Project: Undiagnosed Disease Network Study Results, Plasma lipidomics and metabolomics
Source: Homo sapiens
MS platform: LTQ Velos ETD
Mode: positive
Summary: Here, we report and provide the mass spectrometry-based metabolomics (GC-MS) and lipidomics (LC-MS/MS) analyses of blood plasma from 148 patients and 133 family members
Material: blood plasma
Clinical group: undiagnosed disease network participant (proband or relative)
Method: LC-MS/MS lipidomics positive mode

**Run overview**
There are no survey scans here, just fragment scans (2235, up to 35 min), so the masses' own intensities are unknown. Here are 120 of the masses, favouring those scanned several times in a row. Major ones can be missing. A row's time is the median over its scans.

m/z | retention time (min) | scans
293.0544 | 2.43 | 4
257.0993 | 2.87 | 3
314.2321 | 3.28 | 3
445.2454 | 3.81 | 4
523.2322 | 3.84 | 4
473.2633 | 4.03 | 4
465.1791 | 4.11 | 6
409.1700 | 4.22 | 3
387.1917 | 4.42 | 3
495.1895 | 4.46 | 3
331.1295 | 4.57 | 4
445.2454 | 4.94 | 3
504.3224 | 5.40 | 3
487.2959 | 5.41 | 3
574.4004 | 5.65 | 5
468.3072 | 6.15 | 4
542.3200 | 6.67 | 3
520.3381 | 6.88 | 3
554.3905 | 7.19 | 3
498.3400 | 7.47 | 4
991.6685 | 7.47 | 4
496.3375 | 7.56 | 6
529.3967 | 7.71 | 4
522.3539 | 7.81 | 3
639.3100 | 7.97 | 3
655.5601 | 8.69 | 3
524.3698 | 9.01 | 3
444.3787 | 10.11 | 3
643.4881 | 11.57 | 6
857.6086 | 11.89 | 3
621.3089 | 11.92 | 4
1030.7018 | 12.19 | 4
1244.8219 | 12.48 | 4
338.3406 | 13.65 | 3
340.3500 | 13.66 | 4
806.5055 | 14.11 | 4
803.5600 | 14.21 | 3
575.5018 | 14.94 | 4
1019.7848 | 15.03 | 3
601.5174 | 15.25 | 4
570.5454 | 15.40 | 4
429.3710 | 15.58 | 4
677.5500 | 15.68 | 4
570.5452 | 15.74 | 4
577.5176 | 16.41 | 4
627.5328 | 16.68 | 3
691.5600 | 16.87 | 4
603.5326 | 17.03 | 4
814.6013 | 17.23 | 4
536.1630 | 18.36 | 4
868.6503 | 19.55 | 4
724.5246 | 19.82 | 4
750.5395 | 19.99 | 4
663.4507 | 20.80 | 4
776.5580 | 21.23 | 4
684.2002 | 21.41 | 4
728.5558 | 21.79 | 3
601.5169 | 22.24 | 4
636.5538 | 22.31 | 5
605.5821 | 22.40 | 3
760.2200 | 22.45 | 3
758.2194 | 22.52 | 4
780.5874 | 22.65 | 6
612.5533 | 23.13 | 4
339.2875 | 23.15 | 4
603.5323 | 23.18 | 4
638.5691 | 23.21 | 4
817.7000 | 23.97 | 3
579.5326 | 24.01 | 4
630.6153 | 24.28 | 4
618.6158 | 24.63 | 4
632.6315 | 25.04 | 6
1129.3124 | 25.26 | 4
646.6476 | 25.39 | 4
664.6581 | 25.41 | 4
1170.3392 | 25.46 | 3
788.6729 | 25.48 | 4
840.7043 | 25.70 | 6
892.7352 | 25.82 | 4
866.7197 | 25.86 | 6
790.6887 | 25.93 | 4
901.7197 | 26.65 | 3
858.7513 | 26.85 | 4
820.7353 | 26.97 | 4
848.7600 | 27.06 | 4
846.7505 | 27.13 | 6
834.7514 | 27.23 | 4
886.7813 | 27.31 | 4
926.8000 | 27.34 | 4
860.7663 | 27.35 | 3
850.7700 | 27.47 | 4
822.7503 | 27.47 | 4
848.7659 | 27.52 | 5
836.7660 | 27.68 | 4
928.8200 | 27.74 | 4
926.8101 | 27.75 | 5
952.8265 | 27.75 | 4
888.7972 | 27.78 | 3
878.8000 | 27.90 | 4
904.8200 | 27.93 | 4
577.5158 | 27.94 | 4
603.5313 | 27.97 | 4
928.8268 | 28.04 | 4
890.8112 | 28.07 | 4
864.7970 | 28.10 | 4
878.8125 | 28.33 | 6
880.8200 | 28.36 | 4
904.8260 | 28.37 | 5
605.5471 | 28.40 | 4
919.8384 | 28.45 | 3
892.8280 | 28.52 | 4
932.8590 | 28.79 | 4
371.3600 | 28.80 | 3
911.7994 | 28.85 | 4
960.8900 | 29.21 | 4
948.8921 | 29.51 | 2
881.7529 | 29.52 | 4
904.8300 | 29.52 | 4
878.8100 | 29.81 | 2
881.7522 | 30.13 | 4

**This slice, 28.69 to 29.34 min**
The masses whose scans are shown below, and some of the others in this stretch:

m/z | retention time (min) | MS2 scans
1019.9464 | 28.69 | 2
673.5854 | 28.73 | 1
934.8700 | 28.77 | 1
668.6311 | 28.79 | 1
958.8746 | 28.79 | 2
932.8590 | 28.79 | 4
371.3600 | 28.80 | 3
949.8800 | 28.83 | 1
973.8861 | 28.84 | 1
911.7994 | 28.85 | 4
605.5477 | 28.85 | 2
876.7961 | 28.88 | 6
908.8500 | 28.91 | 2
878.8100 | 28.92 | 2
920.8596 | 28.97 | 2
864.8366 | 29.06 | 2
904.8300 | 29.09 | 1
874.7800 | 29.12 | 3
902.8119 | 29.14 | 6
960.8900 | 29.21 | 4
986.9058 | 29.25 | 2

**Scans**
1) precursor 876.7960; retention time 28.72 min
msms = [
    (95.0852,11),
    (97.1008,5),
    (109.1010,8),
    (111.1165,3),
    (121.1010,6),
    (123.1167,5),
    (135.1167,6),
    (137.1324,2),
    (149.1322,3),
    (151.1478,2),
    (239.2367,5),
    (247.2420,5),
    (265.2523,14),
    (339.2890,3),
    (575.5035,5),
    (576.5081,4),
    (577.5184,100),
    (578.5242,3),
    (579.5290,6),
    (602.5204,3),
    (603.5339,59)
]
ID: Level 3: TG 52:2 | C55H102O6 | [M+NH4]+. Sum composition; the individual chains are not resolved.
Assigned peaks: 95.0852 C7H11+ | 97.1008 C7H13+ | 109.1010 C8H13+ | 121.1010 C9H13+ | 123.1167 C9H15+ | 135.1167 C10H15+ | 239.2367 C16H31O+ | 247.2420 C18H31+ | 265.2523 C18H33O+ | 575.5035 C37H67O4+ | 577.5184 C37H69O4+ | 603.5339 C39H71O4+

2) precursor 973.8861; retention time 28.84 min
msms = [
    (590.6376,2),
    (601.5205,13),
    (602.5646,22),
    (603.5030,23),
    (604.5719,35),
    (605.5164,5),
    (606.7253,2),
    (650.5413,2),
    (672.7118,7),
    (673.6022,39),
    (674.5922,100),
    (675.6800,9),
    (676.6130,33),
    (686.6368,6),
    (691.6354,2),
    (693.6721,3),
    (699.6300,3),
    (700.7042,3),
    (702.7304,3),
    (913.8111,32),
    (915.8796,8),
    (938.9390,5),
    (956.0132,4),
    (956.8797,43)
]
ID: Ion formula probably C61H117N2O6+. Another ion of the same compound would help confirm this.
Assigned peaks: 601.5205 C39H69O4+ | 602.5646 C40H74O3+• | 673.6022 C43H79NO4+• | 674.5922 C42H78N2O4+• | 676.6130 C42H80N2O4+• | 913.8111 C58H107NO6+• | 915.8796 C59H115N2O4+ (loss of C2H2O2)

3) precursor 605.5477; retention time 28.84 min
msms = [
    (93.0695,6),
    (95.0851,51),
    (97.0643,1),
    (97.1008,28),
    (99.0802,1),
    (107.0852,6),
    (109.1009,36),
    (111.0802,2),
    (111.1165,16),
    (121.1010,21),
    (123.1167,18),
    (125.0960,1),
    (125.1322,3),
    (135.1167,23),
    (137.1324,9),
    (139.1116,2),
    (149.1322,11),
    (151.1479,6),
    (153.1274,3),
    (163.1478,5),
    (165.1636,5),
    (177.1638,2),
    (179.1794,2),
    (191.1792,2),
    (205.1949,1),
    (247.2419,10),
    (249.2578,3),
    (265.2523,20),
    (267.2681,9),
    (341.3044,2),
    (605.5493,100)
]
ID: Composition C39H73O4+; not identified further.
Assigned peaks: 93.0695 C7H9+ | 95.0851 C7H11+ | 97.1008 C7H13+ | 107.0852 C8H11+ | 109.1009 C8H13+ | 111.1165 C8H15+ | 121.1010 C9H13+ | 123.1167 C9H15+ | 125.1322 C9H17+ | 135.1167 C10H15+ | 137.1324 C10H17+ | 139.1116 C9H15O+ | 149.1322 C11H17+ | 151.1479 C11H19+ | 153.1274 C10H17O+ | 163.1478 C12H19+ | 165.1636 C12H21+ | 247.2419 C18H31+ | 249.2578 C18H33+ | 265.2523 C18H33O+ | 267.2681 C18H35O+ | 605.5493 C39H73O4+ (precursor)

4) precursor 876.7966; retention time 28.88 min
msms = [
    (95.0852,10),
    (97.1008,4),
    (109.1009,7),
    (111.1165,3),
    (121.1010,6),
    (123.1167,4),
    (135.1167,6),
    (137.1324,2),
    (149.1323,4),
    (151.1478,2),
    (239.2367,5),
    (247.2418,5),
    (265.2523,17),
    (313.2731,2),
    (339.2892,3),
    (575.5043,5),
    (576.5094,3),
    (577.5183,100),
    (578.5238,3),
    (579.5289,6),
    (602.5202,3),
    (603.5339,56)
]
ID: triacylglycerol; TG 52:2; C55H102O6; [M+NH4]+.
Assigned peaks: 95.0852 C7H11+ | 97.1008 C7H13+ | 109.1009 C8H13+ | 121.1010 C9H13+ | 123.1167 C9H15+ | 135.1167 C10H15+ | 149.1323 C11H17+ | 239.2367 C16H31O+ | 247.2418 C18H31+ | 265.2523 C18H33O+ | 575.5043 C37H67O4+ | 577.5183 C37H69O4+ | 603.5339 C39H71O4+

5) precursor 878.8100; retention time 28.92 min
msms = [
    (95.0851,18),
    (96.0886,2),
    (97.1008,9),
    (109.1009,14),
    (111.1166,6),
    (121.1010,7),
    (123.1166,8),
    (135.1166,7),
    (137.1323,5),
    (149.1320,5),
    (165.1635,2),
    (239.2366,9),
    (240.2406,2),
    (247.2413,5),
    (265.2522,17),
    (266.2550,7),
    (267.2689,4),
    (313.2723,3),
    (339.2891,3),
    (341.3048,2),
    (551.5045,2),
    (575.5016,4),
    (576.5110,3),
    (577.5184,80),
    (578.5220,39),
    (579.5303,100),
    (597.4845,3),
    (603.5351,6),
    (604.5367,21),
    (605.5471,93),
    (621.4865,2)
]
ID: [M+NH4]+ of TG 52:1, C55H104O6 (rule-based lipid annotation). Only the total of carbons and double bonds is known.
Assigned peaks: 95.0851 C7H11+ | 97.1008 C7H13+ | 109.1009 C8H13+ | 111.1166 C8H15+ | 121.1010 C9H13+ | 123.1166 C9H15+ | 135.1166 C10H15+ | 137.1323 C10H17+ | 149.1320 C11H17+ | 239.2366 C16H31O+ | 247.2413 C18H31+ | 265.2522 C18H33O+ | 267.2689 C18H35O+ | 577.5184 C37H69O4+ | 579.5303 C37H71O4+ | 605.5471 C39H73O4+

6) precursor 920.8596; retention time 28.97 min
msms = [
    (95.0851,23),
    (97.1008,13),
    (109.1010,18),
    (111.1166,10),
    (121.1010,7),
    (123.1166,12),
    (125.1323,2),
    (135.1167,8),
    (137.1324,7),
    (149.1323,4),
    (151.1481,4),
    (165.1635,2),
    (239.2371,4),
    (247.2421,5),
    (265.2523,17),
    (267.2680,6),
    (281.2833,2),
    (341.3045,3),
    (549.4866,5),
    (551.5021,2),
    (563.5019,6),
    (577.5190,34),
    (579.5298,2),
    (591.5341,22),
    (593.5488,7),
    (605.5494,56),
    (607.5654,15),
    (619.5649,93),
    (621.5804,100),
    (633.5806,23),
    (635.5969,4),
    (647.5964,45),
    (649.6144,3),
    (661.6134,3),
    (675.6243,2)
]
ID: [M+NH4]+ of TG 55:1, C58H110O6 (rule-based lipid annotation).
Assigned peaks: 95.0851 C7H11+ | 97.1008 C7H13+ | 109.1010 C8H13+ | 111.1166 C8H15+ | 121.1010 C9H13+ | 123.1166 C9H15+ | 135.1167 C10H15+ | 137.1324 C10H17+ | 151.1481 C11H19+ | 239.2371 C16H31O+ | 247.2421 C18H31+ | 265.2523 C18H33O+ | 267.2680 C18H35O+ | 549.4866 C35H65O4+ | 563.5019 C36H67O4+ | 577.5190 C37H69O4+ | 591.5341 C38H71O4+ | 593.5488 C38H73O4+ | 605.5494 C39H73O4+ | 607.5654 C39H75O4+ | 619.5649 C40H75O4+ | 621.5804 C40H77O4+ | 633.5806 C41H77O4+ | 635.5969 C41H79O4+ | 647.5964 C42H79O4+

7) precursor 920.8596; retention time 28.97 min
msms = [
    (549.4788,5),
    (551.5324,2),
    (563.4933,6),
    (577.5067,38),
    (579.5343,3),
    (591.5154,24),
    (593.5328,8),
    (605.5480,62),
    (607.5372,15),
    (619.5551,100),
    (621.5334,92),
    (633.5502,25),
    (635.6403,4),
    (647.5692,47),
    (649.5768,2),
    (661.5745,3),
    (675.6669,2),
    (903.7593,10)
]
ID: Composition C58H114NO6+; not identified further.
Assigned peaks: 577.5067 C36H67NO4+• | 605.5480 C39H73O4+ | 619.5551 C39H73NO4+• | 621.5334 C38H71NO5+•

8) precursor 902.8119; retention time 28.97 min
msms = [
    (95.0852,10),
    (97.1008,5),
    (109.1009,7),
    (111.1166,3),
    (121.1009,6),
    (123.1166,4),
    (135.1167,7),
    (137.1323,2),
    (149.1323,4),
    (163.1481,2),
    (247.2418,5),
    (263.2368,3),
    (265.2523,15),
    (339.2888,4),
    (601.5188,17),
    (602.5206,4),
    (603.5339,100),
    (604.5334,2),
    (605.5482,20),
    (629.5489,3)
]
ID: Level 3: TG 54:3 | C57H104O6 | [M+NH4]+.
Assigned peaks: 95.0852 C7H11+ | 97.1008 C7H13+ | 109.1009 C8H13+ | 121.1009 C9H13+ | 135.1167 C10H15+ | 149.1323 C11H17+ | 247.2418 C18H31+ | 265.2523 C18H33O+ | 339.2888 C21H39O3+ | 601.5188 C39H69O4+ | 603.5339 C39H71O4+ | 605.5482 C39H73O4+

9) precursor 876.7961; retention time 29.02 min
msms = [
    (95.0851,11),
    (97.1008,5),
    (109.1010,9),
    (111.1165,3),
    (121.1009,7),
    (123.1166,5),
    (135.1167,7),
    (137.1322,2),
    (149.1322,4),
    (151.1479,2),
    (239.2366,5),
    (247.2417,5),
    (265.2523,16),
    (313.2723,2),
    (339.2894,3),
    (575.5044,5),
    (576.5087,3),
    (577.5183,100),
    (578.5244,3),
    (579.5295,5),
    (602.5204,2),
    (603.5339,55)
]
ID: Level 3: TG 52:2 | C55H102O6 | [M+NH4]+.
Assigned peaks: 95.0851 C7H11+ | 97.1008 C7H13+ | 109.1010 C8H13+ | 121.1009 C9H13+ | 123.1166 C9H15+ | 135.1167 C10H15+ | 149.1322 C11H17+ | 239.2366 C16H31O+ | 247.2417 C18H31+ | 265.2523 C18H33O+ | 575.5044 C37H67O4+ | 577.5183 C37H69O4+ | 603.5339 C39H71O4+

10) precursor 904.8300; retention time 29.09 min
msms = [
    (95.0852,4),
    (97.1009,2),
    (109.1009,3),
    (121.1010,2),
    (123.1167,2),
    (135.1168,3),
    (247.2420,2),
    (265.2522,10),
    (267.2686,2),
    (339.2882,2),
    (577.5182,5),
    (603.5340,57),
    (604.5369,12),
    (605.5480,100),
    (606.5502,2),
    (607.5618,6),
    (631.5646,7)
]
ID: Level 3: TG 54:2 | C57H106O6 | [M+NH4]+.
Assigned peaks: 95.0852 C7H11+ | 265.2522 C18H33O+ | 577.5182 C37H69O4+ | 603.5340 C39H71O4+ | 605.5480 C39H73O4+ | 607.5618 C39H75O4+ | 631.5646 C41H75O4+

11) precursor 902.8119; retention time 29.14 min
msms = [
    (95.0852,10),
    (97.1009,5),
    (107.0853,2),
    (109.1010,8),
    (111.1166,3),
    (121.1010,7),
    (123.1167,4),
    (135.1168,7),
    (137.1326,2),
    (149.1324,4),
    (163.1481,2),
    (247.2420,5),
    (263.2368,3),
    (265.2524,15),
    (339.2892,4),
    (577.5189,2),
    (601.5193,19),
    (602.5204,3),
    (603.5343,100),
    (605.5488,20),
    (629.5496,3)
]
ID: Lipid: TG 54:3 (C57H104O6, [M+NH4]+).
Assigned peaks: 95.0852 C7H11+ | 97.1009 C7H13+ | 109.1010 C8H13+ | 121.1010 C9H13+ | 123.1167 C9H15+ | 135.1168 C10H15+ | 149.1324 C11H17+ | 247.2420 C18H31+ | 265.2524 C18H33O+ | 601.5193 C39H69O4+ | 603.5343 C39H71O4+ | 605.5488 C39H73O4+

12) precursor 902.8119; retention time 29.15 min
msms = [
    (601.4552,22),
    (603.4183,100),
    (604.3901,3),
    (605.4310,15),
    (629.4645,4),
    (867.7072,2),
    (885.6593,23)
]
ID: Composition C57H108NO6+; not identified further. Some main peaks are unassigned, so the spectrum may be mixed.

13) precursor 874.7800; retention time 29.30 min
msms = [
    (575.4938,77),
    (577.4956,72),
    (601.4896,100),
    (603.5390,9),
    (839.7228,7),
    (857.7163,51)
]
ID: Ion formula probably C55H104NO6+. Some main peaks are unassigned, so the spectrum may be mixed.

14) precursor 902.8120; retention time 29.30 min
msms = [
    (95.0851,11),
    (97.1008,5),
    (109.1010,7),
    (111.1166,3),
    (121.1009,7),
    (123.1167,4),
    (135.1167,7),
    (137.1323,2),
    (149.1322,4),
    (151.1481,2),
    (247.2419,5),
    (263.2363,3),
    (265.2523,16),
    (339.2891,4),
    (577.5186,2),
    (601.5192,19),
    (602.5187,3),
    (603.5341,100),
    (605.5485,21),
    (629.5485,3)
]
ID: Level 3: TG 54:3 | C57H104O6 | [M+NH4]+.
Assigned peaks: 95.0851 C7H11+ | 97.1008 C7H13+ | 109.1010 C8H13+ | 121.1009 C9H13+ | 123.1167 C9H15+ | 135.1167 C10H15+ | 149.1322 C11H17+ | 247.2419 C18H31+ | 265.2523 C18H33O+ | 601.5192 C39H69O4+ | 603.5341 C39H71O4+ | 605.5485 C39H73O4+

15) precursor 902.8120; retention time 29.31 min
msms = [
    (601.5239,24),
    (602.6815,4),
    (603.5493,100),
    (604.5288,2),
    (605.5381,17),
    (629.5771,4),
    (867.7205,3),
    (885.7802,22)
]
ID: Ion formula probably C57H108NO6+. Some main peaks are unassigned, so the spectrum may be mixed.

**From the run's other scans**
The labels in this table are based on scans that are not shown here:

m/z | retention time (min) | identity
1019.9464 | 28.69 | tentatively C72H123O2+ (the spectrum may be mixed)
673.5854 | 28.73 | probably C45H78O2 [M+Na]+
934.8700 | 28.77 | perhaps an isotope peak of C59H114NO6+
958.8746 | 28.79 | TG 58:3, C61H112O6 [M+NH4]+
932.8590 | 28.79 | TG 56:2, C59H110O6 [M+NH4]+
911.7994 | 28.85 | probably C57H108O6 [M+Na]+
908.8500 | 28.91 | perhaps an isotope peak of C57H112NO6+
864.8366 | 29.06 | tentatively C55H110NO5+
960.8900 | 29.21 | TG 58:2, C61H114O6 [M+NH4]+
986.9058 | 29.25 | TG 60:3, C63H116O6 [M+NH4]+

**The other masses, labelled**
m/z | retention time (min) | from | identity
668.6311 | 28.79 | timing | probably [M+NH4]+ of the molecule that gives 673.5854 (C45H78O2)
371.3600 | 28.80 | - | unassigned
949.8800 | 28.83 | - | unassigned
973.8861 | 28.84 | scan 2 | tentatively C61H117N2O6+
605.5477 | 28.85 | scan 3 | C39H73O4+
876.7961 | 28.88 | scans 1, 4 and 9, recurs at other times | TG 52:2, C55H102O6 [M+NH4]+ (perhaps background, or a peak's tail)
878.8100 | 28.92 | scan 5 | TG 52:1, C55H104O6 [M+NH4]+
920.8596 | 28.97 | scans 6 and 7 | TG 55:1, C58H110O6 [M+NH4]+
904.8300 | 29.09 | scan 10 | TG 54:2, C57H106O6 [M+NH4]+
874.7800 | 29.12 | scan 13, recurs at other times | tentatively C55H104NO6+ (the spectrum may be mixed) (perhaps background, or a peak's tail)
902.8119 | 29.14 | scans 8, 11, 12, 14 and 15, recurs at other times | TG 54:3, C57H104O6 [M+NH4]+ (perhaps background, or a peak's tail)

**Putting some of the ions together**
- At 28.73 min, 2 masses probably come from one molecule, C45H78O2: 673.5854 [M+Na]+ and 668.6311 [M+NH4]+.